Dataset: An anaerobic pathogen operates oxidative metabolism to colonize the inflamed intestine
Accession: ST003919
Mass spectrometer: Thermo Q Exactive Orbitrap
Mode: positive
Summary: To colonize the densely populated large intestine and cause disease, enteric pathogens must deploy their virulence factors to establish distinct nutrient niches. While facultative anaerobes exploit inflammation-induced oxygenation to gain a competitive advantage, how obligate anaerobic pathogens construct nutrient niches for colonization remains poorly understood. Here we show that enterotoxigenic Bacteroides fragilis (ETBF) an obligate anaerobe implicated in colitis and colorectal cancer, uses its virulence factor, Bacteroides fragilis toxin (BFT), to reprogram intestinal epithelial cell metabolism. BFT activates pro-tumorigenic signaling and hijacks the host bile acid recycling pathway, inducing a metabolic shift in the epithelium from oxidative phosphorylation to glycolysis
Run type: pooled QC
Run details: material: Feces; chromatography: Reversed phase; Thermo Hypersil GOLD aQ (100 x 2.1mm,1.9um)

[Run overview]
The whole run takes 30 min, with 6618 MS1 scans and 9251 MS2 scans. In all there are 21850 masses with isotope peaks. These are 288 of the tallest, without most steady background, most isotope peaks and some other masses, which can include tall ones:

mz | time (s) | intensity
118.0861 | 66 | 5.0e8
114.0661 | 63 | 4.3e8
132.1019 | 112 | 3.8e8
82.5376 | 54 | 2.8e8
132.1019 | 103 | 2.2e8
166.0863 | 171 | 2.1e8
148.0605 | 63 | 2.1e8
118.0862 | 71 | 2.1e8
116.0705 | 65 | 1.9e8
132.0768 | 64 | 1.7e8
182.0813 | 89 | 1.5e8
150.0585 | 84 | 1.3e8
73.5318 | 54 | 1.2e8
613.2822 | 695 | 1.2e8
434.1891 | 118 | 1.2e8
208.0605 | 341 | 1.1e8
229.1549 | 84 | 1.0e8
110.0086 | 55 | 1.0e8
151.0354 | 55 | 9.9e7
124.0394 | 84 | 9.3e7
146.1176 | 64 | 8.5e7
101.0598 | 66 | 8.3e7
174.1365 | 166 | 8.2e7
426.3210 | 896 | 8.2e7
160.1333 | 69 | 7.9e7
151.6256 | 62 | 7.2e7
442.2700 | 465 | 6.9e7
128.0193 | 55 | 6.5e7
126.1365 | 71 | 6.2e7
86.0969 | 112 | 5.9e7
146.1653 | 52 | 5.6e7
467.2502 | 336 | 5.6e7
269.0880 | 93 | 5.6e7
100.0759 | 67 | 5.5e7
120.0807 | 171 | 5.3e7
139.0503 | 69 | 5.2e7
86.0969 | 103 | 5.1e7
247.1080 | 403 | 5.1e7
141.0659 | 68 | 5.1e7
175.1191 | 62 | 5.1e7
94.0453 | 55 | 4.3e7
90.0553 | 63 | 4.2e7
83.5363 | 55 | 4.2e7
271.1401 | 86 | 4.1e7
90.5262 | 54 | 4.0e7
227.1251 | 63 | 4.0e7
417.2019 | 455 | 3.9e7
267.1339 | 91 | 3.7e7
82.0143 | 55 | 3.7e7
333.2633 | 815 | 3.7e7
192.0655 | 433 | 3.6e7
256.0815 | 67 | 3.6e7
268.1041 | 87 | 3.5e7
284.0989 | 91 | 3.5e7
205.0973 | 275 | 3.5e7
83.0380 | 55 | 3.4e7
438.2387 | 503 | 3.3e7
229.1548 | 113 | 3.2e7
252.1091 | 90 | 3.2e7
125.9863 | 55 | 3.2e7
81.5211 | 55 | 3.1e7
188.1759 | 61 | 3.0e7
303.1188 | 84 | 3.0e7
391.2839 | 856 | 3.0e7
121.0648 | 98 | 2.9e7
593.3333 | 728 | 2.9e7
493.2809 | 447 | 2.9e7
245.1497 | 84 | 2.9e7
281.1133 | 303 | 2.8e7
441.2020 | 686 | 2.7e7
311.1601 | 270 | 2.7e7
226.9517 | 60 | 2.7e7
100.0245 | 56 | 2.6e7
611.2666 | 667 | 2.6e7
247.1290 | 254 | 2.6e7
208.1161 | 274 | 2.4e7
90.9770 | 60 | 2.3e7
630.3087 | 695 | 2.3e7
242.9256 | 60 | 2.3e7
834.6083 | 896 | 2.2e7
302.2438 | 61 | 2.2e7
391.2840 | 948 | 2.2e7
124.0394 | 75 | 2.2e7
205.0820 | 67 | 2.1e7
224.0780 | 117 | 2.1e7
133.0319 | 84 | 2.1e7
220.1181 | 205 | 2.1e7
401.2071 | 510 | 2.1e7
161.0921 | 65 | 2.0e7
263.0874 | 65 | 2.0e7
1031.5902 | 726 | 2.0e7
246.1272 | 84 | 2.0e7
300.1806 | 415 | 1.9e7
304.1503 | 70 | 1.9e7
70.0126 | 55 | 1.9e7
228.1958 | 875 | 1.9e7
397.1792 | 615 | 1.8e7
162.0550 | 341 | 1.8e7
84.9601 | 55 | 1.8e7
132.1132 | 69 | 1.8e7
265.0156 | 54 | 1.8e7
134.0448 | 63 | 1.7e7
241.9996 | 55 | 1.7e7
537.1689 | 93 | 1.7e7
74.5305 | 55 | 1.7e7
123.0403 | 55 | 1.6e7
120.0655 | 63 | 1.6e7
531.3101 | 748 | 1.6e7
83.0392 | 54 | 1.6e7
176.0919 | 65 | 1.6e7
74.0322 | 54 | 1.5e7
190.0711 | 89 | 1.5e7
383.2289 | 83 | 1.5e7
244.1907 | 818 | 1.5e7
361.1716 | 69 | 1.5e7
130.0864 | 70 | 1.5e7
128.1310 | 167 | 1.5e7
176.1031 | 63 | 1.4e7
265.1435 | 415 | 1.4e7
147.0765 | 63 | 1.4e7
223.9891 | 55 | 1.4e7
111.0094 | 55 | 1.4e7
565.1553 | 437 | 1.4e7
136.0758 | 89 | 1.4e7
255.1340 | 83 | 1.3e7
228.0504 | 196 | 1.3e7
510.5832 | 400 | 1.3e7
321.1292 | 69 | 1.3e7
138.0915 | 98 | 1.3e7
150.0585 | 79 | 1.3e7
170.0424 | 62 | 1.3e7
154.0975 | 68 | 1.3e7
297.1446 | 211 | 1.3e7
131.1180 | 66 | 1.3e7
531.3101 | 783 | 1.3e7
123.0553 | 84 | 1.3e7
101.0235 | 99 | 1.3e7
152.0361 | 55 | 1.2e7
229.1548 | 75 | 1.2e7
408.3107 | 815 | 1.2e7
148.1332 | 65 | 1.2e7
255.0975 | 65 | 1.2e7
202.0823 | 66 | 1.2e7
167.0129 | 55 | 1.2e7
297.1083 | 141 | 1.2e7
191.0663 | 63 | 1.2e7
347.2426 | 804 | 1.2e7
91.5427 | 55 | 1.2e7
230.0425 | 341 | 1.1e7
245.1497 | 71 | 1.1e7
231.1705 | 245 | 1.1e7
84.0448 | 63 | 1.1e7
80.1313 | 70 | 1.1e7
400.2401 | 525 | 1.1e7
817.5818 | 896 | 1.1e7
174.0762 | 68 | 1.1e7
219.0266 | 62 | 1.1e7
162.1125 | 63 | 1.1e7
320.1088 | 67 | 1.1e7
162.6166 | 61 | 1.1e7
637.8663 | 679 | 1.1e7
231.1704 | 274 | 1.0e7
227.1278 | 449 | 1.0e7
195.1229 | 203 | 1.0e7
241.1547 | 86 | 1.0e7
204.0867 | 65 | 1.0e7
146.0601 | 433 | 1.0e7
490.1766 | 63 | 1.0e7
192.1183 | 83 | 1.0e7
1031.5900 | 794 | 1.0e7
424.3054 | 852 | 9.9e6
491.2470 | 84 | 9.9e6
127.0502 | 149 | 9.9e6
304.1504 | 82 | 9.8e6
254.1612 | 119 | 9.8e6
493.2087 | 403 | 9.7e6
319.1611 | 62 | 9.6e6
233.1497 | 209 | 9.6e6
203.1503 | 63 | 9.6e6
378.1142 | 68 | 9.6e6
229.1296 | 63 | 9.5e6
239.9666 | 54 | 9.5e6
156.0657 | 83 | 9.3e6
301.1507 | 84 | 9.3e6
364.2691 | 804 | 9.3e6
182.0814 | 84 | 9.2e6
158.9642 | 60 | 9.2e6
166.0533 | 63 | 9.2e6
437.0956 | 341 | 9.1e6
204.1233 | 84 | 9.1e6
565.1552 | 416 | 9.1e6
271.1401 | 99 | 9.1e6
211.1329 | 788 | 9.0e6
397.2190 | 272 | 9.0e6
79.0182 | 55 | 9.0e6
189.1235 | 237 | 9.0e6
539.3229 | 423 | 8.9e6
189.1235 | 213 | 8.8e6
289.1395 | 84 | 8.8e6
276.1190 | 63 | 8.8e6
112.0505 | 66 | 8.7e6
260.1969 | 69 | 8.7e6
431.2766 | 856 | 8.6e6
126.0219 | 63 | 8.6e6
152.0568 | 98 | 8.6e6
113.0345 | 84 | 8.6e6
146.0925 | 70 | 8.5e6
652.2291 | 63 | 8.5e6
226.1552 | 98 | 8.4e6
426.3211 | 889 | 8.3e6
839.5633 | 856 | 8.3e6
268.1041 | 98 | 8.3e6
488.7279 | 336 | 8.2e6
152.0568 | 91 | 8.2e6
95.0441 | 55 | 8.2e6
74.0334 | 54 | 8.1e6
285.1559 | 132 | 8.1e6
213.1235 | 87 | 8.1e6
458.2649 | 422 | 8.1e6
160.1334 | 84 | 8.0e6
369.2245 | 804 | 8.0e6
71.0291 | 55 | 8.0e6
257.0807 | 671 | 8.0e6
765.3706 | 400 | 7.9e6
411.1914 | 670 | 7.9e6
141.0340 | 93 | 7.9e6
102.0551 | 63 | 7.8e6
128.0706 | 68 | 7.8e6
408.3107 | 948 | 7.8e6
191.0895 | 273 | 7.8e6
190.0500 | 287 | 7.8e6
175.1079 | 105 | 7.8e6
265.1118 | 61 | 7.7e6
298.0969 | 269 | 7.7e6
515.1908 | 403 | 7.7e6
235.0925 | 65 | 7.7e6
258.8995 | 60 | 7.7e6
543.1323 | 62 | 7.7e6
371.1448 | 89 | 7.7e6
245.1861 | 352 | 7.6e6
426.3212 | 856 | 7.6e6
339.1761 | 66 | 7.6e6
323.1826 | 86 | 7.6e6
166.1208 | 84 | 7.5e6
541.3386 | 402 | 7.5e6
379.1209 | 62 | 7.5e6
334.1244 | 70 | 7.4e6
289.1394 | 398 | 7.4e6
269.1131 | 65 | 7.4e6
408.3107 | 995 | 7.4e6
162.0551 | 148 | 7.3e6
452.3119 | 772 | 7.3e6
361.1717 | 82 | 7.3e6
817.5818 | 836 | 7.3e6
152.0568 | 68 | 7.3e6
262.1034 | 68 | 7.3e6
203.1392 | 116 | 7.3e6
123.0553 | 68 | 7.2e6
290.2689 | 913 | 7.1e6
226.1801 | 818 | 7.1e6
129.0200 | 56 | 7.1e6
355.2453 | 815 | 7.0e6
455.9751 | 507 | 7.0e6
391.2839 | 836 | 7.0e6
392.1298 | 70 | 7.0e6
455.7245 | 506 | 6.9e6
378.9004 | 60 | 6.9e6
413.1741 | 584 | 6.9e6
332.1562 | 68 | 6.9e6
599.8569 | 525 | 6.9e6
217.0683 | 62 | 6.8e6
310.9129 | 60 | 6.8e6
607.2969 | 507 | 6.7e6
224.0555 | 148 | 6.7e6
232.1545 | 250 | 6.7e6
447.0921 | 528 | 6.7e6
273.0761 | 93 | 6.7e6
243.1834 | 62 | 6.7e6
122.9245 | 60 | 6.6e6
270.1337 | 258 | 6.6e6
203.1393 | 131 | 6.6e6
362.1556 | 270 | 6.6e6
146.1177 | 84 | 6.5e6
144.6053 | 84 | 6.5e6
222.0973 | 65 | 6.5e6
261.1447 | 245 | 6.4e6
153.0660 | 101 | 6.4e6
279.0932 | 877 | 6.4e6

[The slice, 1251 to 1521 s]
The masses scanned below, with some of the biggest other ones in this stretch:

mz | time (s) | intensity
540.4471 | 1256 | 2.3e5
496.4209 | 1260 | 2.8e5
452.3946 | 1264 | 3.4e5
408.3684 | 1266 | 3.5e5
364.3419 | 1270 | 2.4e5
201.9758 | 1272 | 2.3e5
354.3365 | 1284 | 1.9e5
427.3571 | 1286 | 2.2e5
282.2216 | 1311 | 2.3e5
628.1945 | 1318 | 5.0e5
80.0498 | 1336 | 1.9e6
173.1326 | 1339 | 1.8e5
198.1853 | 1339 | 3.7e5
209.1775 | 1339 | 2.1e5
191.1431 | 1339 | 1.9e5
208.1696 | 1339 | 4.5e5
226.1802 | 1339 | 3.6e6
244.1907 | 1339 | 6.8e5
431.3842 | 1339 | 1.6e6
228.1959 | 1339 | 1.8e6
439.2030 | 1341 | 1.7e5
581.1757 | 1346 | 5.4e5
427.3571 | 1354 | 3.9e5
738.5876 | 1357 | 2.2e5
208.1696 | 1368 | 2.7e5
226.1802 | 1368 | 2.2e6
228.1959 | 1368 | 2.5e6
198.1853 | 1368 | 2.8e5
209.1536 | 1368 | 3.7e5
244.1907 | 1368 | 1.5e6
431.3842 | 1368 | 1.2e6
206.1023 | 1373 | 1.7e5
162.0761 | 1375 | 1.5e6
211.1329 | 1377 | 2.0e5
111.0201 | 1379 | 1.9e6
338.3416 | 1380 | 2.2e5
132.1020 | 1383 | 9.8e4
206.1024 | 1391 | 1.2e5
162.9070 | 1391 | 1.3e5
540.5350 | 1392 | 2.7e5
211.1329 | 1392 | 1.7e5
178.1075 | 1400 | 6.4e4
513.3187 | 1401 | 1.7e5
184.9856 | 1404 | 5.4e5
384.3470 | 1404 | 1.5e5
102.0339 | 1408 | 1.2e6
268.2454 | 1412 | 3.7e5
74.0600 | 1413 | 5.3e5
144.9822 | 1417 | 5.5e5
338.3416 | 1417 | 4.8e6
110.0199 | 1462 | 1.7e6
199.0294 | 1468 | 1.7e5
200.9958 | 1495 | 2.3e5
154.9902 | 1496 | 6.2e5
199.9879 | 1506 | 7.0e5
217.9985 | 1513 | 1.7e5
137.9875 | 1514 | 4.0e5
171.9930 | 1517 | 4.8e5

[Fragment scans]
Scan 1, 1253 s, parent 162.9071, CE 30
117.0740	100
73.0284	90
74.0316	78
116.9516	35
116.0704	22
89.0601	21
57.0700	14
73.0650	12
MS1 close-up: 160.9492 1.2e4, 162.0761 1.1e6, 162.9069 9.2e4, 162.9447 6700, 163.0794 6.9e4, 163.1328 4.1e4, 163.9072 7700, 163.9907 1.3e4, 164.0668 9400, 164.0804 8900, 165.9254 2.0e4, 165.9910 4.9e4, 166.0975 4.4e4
Unassigned. The spectrum may be mixed.

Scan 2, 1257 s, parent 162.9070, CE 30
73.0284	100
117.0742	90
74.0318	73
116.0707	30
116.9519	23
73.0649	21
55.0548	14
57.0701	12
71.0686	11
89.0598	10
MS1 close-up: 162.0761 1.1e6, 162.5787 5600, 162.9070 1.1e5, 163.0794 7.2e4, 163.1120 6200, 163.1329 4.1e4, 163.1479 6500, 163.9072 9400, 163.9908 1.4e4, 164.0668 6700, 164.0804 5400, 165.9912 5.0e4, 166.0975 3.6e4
Unknown. The spectrum may be mixed.

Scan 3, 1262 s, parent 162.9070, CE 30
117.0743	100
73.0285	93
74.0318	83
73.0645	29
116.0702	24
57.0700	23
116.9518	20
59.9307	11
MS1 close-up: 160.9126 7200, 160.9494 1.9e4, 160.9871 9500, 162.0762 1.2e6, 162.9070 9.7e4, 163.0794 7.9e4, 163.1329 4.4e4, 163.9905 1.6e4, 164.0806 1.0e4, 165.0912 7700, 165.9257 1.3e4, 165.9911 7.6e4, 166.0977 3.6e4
No confident match or formula. The spectrum may be mixed.

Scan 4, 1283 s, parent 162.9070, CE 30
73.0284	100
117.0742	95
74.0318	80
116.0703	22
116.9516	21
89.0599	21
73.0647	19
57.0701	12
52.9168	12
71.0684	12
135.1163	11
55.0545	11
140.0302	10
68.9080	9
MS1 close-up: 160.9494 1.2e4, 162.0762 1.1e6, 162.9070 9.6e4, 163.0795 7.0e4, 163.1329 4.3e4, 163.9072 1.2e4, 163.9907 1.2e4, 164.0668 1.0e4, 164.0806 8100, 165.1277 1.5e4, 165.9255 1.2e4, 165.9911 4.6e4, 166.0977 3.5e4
No confident match or formula. The spectrum may be mixed.

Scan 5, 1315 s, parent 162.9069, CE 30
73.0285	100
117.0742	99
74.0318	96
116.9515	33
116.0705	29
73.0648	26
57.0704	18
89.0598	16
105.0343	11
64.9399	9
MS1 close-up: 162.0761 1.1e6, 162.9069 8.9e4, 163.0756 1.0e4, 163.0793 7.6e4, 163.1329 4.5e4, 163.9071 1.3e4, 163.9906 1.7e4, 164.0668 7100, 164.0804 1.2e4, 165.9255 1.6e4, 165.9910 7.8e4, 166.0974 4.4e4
Not annotated. The spectrum may be mixed.

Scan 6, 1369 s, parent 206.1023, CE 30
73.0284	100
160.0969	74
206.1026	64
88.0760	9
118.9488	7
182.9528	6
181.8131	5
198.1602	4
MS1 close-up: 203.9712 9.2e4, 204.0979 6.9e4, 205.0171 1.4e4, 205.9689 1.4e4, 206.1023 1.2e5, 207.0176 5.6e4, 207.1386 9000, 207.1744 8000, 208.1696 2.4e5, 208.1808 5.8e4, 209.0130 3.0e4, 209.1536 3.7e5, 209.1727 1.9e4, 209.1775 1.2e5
Ion C8H16NO5+, likely [M+H]+ of C8H15NO5; structure open. Estimated probability 0.87. Likely class: Carboxylic acids and derivatives.
Peak formulas, by exact mass:
  73.0284 = C3H5O2+
  88.0760 = C4H10NO+
  160.0969 = C7H14NO3+ (CH2O2 lost)
  206.1026 = precursor
Possible structures for C8H15NO5 [M+H]+ (probability):
  O=COCCN(CCO)CCOC=O (in silico), p=0.12
  none of these, p=0.88

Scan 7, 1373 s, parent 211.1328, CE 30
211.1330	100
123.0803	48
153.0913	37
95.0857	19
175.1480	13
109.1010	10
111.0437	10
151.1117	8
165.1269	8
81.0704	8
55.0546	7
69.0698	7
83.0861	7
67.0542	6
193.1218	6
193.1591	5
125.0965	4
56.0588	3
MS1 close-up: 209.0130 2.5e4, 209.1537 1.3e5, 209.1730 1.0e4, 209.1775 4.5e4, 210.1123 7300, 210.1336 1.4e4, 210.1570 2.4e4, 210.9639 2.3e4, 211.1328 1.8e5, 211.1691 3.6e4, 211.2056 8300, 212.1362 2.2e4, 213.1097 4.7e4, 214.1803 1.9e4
Composition C12H19O3+; not identified further. Estimated probability 1.00.
Peak formulas, by exact mass:
  55.0546 = C4H7+
  67.0542 = C5H7+
  69.0698 = C5H9+
  81.0704 = C6H9+
  83.0861 = C6H11+
  95.0857 = C7H11+
  109.1010 = C8H13+
  111.0437 = C6H7O2+
  123.0803 = C8H11O+ (C4H8O2 lost)
  125.0965 = C8H13O+ (C4H6O2 lost)
  151.1117 = C10H15O+ (C2H4O2 lost)
  153.0913 = C9H13O2+ (C3H6O lost)
  165.1269 = C11H17O+ (CH2O2 lost)
  193.1218 = C12H17O2+ (H2O lost)
  211.1330 = precursor

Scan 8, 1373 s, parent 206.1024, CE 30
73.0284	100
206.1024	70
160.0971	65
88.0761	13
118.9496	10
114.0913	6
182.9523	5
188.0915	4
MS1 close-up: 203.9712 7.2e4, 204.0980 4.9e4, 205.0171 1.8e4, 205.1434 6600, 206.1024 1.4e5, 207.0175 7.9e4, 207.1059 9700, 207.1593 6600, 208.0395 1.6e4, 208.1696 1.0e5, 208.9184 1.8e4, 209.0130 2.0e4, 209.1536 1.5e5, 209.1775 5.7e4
Ion C8H16NO5+, likely [M+H]+ of C8H15NO5; structure open. Estimated probability 0.88. Likely class: Carboxylic acids and derivatives.
Peak formulas, by exact mass:
  73.0284 = C3H5O2+
  88.0761 = C4H10NO+
  114.0913 = C6H12NO+ (C2H4O4 lost)
  160.0971 = C7H14NO3+ (CH2O2 lost)
  188.0915 = C8H14NO4+ (H2O lost)
  206.1024 = precursor
Possible structures for C8H15NO5 [M+H]+ (probability):
  O=COCCN(CCO)CCOC=O (in silico), p=0.12
  none of these, p=0.88

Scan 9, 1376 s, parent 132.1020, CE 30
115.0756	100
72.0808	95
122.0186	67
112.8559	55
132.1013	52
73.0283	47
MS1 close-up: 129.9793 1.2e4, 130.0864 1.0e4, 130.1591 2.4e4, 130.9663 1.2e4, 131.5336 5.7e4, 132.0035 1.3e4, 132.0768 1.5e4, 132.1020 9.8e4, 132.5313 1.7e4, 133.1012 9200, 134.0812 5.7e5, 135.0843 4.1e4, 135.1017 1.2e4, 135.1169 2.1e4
Composition C6H14NO2+; not identified further. Estimated probability 0.99.
Peak formulas, by exact mass:
  72.0808 = C4H10N+ (C2H4O2 lost)
  73.0283 = C3H5O2+ (C3H9N lost)
  115.0756 = C6H11O2+ (NH3 lost)
  132.1013 = precursor
Possible structures for C6H13NO2 [M+H]+ (probability):
  2-(1,3-dioxolan-4-yl)propan-2-amine, CC(C)(N)C1COCO1, p=0.08
  5-methoxyoxan-2-amine, COC1CCC(N)OC1, p=0.05
  (2-amino-2-methylpropyl) acetate, CC(=O)OCC(C)(C)N, p=0.04
  none of these, p=0.83

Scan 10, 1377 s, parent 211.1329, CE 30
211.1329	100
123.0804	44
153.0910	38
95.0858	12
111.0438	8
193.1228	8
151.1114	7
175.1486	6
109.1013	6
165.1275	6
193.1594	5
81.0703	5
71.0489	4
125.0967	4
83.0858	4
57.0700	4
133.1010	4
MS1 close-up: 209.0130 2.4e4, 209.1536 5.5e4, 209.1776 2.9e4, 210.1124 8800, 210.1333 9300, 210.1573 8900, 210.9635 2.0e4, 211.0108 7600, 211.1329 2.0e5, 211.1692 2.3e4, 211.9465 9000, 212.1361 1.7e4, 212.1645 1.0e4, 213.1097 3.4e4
Composition C12H19O3+; not identified further. Estimated probability 1.00.
Peak formulas, by exact mass:
  57.0700 = C4H9+
  71.0489 = C4H7O+
  81.0703 = C6H9+
  83.0858 = C6H11+
  95.0858 = C7H11+
  109.1013 = C8H13+
  111.0438 = C6H7O2+
  123.0804 = C8H11O+ (C4H8O2 lost)
  125.0967 = C8H13O+ (C4H6O2 lost)
  133.1010 = C10H13+ (C2H6O3 lost)
  151.1114 = C10H15O+ (C2H4O2 lost)
  153.0910 = C9H13O2+ (C3H6O lost)
  165.1275 = C11H17O+ (CH2O2 lost)
  193.1228 = C12H17O2+ (H2O lost)
  211.1329 = precursor

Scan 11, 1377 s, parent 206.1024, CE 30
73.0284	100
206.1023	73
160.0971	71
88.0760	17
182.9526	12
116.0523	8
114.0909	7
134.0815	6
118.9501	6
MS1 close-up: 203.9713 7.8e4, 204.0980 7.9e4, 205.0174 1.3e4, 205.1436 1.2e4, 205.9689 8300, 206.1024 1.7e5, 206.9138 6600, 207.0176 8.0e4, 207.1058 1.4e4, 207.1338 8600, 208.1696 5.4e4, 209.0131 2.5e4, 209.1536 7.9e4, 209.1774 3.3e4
Ion C8H16NO5+, likely [M+H]+ of C8H15NO5; structure open. Estimated probability 0.88. Likely class: Carboxylic acids and derivatives.
Peak formulas, by exact mass:
  73.0284 = C3H5O2+
  88.0760 = C4H10NO+
  114.0909 = C6H12NO+ (C2H4O4 lost)
  134.0815 = C5H12NO3+ (C3H4O2 lost)
  160.0971 = C7H14NO3+ (CH2O2 lost)
  206.1023 = precursor
Possible structures for C8H15NO5 [M+H]+ (probability):
  O=COCCN(CCO)CCOC=O (in silico), p=0.12
  none of these, p=0.88

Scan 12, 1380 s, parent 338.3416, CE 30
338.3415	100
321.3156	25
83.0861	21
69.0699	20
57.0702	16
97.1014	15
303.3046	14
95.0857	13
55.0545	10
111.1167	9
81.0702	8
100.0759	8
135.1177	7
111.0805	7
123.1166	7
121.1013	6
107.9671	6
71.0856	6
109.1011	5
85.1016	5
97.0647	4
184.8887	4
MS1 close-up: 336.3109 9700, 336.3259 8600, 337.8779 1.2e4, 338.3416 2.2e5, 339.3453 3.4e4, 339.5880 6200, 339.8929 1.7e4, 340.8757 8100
C22H43NO, [M+H]+: FA 22:1 amide or an isomer (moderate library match). Double-bond position and branching are not determined. Belongs to fatty acid amide.
Peak formulas, by exact mass:
  55.0545 = C4H7+
  57.0702 = C4H9+
  69.0699 = C5H9+
  71.0856 = C5H11+
  81.0702 = C6H9+
  83.0861 = C6H11+
  85.1016 = C6H13+
  95.0857 = C7H11+
  97.0647 = C6H9O+
  97.1014 = C7H13+
  100.0759 = C5H10NO+
  109.1011 = C8H13+
  111.0805 = C7H11O+
  111.1167 = C8H15+
  121.1013 = C9H13+
  123.1166 = C9H15+
  135.1177 = C10H15+
  303.3046 = C22H39+ (H2O + NH3 lost)
  321.3156 = C22H41O+ (NH3 lost)
  338.3415 = precursor

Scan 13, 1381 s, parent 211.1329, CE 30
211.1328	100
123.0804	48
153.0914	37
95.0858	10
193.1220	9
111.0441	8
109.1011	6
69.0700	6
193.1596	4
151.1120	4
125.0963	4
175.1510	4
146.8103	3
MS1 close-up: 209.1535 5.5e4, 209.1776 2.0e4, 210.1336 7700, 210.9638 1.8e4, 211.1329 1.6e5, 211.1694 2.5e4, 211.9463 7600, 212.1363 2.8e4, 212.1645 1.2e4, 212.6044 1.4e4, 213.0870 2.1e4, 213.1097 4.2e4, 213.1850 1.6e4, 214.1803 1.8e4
Composition C12H19O3+; not identified further. Estimated probability 1.00.
Peak formulas, by exact mass:
  69.0700 = C5H9+
  95.0858 = C7H11+
  109.1011 = C8H13+
  111.0441 = C6H7O2+
  123.0804 = C8H11O+ (C4H8O2 lost)
  125.0963 = C8H13O+ (C4H6O2 lost)
  151.1120 = C10H15O+ (C2H4O2 lost)
  153.0914 = C9H13O2+ (C3H6O lost)
  193.1220 = C12H17O2+ (H2O lost)
  211.1328 = precursor

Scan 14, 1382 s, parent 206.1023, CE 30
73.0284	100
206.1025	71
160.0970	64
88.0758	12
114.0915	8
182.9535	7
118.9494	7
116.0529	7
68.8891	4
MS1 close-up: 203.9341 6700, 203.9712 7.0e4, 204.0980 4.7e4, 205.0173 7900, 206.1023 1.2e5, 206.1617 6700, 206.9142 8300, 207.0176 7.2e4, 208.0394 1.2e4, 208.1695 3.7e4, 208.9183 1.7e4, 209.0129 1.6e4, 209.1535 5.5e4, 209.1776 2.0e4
Ion C8H16NO5+, likely [M+H]+ of C8H15NO5; structure open. Estimated probability 0.88.
Peak formulas, by exact mass:
  73.0284 = C3H5O2+
  88.0758 = C4H10NO+
  114.0915 = C6H12NO+ (C2H4O4 lost)
  160.0970 = C7H14NO3+ (CH2O2 lost)
  206.1025 = precursor
Possible structures for C8H15NO5 [M+H]+ (probability):
  O=COCCN(CCO)CCOC=O (in silico), p=0.12
  none of these, p=0.88

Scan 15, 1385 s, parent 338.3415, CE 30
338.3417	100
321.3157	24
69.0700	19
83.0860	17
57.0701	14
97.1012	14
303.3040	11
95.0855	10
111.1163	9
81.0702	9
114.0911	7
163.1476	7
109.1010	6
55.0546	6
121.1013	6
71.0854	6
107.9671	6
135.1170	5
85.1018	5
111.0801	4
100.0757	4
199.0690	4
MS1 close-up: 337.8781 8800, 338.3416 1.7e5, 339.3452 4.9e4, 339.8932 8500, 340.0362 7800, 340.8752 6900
[M+H]+ of C22H43NO. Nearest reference: FA 22:1 amide; the fit is partial. (fatty acid amide).
Peak formulas, by exact mass:
  55.0546 = C4H7+
  57.0701 = C4H9+
  69.0700 = C5H9+
  71.0854 = C5H11+
  81.0702 = C6H9+
  83.0860 = C6H11+
  85.1018 = C6H13+
  95.0855 = C7H11+
  97.1012 = C7H13+
  100.0757 = C5H10NO+
  109.1010 = C8H13+
  111.0801 = C7H11O+
  111.1163 = C8H15+
  114.0911 = C6H12NO+
  121.1013 = C9H13+
  135.1170 = C10H15+
  163.1476 = C12H19+
  303.3040 = C22H39+ (H2O + NH3 lost)
  321.3157 = C22H41O+ (NH3 lost)
  338.3417 = precursor

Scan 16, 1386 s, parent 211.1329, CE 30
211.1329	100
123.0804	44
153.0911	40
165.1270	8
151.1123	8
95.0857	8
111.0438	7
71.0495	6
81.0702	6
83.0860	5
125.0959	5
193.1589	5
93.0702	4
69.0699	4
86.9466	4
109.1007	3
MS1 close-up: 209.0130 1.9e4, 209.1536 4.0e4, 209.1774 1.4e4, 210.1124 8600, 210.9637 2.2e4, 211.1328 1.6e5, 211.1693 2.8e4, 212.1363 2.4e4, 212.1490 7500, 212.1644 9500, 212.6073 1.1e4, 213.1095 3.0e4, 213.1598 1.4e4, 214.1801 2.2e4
Composition C12H19O3+; not identified further. Estimated probability 1.00.
Peak formulas, by exact mass:
  69.0699 = C5H9+
  71.0495 = C4H7O+
  81.0702 = C6H9+
  83.0860 = C6H11+
  93.0702 = C7H9+
  95.0857 = C7H11+
  109.1007 = C8H13+
  111.0438 = C6H7O2+
  123.0804 = C8H11O+ (C4H8O2 lost)
  125.0959 = C8H13O+ (C4H6O2 lost)
  151.1123 = C10H15O+ (C2H4O2 lost)
  153.0911 = C9H13O2+ (C3H6O lost)
  165.1270 = C11H17O+ (CH2O2 lost)
  211.1329 = precursor

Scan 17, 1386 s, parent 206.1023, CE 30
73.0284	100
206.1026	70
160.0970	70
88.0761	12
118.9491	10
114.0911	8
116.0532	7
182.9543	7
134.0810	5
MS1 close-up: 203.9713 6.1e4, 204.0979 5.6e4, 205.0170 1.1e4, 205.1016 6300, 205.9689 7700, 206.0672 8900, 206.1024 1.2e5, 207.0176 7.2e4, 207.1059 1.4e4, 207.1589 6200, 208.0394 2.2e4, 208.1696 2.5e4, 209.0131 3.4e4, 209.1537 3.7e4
Ion C8H16NO5+, likely [M+H]+ of C8H15NO5; structure open. Estimated probability 0.89. Likely class: Carboxylic acids and derivatives.
Peak formulas, by exact mass:
  73.0284 = C3H5O2+
  88.0761 = C4H10NO+
  114.0911 = C6H12NO+ (C2H4O4 lost)
  134.0810 = C5H12NO3+ (C3H4O2 lost)
  160.0970 = C7H14NO3+ (CH2O2 lost)
  206.1026 = precursor
Possible structures for C8H15NO5 [M+H]+ (probability):
  O=COCCN(CCO)CCOC=O (in silico), p=0.12
  none of these, p=0.88

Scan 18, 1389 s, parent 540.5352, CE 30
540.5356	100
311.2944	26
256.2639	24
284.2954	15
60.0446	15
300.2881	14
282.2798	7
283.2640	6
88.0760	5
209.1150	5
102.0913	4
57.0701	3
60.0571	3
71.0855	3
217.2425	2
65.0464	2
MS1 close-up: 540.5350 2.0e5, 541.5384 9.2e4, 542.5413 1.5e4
Composition C34H70NO3+; not identified further. Estimated probability 0.99.
Peak formulas, by exact mass:
  57.0701 = C4H9+
  60.0446 = C2H6NO+
  71.0855 = C5H11+
  88.0760 = C4H10NO+
  102.0913 = C5H12NO+
  256.2639 = C16H34NO+
  282.2798 = C18H36NO+
  283.2640 = C18H35O2+
  284.2954 = C18H38NO+
  311.2944 = C20H39O2+
  540.5356 = precursor

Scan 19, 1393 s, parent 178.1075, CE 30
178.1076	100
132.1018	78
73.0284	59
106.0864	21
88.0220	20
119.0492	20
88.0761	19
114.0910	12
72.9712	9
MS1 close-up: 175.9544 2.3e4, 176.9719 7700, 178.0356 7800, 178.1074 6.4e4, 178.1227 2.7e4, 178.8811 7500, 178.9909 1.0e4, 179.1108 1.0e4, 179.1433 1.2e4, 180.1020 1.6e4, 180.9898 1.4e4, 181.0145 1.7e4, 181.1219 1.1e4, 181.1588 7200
Composition C7H16NO4+; not identified further. Estimated probability 1.00.
Peak formulas, by exact mass:
  73.0284 = C3H5O2+
  88.0761 = C4H10NO+ (C3H6O3 lost)
  106.0864 = C4H12NO2+ (C3H4O2 lost)
  114.0910 = C6H12NO+ (CH2O2 + H2O lost)
  132.1018 = C6H14NO2+ (CH2O2 lost)
  178.1076 = precursor
Possible structures for C7H15NO4 [M+H]+ (probability):
  2-[bis(2-hydroxyethyl)amino]ethyl formate, O=COCCN(CCO)CCO, p=0.31
  none of these, p=0.69

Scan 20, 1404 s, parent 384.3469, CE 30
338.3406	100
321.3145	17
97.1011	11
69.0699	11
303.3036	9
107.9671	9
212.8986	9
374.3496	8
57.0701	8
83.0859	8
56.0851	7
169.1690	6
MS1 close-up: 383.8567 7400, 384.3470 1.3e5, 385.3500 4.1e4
Composition C23H46NO3+; not identified further.

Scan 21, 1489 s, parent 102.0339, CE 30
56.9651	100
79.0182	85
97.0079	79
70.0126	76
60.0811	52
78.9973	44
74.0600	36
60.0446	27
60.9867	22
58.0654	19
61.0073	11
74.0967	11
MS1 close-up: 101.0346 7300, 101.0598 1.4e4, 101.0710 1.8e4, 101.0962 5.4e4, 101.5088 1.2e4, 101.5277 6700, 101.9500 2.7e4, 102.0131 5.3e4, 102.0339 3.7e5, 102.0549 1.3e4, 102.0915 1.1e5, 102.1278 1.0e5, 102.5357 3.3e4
Not annotated.

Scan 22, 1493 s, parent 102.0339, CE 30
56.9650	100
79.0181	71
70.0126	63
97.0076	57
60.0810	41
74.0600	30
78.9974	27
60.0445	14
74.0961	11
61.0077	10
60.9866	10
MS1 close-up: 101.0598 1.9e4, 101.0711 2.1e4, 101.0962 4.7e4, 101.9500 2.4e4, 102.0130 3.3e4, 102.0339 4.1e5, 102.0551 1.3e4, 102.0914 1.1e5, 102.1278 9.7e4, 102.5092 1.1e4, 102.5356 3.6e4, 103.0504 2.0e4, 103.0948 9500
Unknown.

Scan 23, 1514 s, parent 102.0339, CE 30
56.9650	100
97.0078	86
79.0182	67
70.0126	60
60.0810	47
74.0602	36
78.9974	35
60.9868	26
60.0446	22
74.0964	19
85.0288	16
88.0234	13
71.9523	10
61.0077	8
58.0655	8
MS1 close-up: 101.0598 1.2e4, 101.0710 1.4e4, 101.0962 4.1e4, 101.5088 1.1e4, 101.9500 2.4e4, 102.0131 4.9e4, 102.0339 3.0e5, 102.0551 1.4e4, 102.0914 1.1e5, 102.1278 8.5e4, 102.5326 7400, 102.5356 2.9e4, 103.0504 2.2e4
No confident match or formula. The spectrum may be mixed.

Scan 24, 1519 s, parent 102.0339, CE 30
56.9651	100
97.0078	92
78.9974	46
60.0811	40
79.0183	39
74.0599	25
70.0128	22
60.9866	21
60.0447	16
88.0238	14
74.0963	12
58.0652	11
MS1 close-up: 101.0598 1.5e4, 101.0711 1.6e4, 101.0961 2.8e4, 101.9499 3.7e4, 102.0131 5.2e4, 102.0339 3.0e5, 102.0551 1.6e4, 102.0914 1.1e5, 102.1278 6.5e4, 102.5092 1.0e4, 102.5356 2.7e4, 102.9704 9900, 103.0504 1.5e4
Not annotated. The spectrum may be mixed.

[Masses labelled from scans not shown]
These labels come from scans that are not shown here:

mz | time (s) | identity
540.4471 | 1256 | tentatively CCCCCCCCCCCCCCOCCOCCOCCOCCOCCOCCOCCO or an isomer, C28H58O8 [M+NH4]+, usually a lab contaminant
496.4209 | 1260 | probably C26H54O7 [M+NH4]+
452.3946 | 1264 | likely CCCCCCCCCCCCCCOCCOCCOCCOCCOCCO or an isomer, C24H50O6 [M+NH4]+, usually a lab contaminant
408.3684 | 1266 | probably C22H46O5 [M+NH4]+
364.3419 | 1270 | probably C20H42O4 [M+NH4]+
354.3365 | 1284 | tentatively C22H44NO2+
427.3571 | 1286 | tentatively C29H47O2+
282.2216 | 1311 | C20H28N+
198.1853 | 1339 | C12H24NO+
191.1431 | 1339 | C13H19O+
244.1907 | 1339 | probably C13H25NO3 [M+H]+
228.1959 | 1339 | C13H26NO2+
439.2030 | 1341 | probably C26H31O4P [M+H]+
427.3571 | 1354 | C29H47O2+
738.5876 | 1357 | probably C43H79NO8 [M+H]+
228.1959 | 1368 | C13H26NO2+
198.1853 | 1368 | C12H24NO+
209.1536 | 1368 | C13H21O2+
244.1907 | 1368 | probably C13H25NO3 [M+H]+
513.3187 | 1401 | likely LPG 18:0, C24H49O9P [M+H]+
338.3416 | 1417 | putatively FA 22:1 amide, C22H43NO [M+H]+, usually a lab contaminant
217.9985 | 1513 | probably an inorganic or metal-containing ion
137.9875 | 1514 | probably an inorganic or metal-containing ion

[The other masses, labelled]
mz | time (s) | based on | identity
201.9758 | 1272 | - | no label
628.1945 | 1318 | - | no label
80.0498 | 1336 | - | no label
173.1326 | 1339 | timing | probably [M+H-H2O]+ of the molecule that gives 191.1431 (C13H18O)
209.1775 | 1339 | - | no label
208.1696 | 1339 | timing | probably [M+H-2H2O]+ of the molecule that gives 244.1907 (C13H25NO3)
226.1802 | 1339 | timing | probably [M+H-H2O]+ of the molecule that gives 244.1907 (C13H25NO3)
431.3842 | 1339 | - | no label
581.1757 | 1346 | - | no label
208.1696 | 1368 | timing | probably [M+H-2H2O]+ of the molecule that gives 244.1907 (C13H25NO3)
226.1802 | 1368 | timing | probably [M+H-H2O]+ of the molecule that gives 244.1907 (C13H25NO3)
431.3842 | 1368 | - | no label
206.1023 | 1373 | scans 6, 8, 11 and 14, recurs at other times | probably C8H15NO5 [M+H]+ (perhaps background, or a peak's tail)
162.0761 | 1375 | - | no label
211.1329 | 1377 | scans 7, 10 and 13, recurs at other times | C12H19O3+ (perhaps background, or a peak's tail)
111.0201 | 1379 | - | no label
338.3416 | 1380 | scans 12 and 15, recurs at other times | tentatively FA 22:1 amide or an isomer, C22H43NO [M+H]+, usually a lab contaminant (perhaps background, or a peak's tail)
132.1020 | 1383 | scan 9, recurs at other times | C6H14NO2+ (perhaps background, or a peak's tail)
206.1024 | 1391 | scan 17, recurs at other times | probably C8H15NO5 [M+H]+ (perhaps background, or a peak's tail)
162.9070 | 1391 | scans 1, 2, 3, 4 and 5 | no label
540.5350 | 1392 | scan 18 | C34H70NO3+
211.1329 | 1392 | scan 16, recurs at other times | C12H19O3+ (perhaps background, or a peak's tail)
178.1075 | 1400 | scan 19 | C7H16NO4+
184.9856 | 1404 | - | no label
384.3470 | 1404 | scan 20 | probably C23H46NO3+
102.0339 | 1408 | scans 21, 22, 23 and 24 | no label
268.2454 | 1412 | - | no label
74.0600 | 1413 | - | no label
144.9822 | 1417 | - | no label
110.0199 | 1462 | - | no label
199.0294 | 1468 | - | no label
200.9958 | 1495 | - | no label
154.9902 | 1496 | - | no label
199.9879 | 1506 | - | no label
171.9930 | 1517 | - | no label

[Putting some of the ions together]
- At 1339 s, 3 masses probably come from one molecule, C13H25NO3: 244.1907 [M+H]+, 226.1802 [M+H-H2O]+ and 208.1696 [M+H-2H2O]+.
- At 1339 s, 2 masses probably come from one molecule, C13H18O: 191.1431 [M+H]+ and 173.1326 [M+H-H2O]+.
- At 1368 s, 3 masses probably come from one molecule, C13H25NO3: 244.1907 [M+H]+, 226.1802 [M+H-H2O]+ and 208.1696 [M+H-2H2O]+.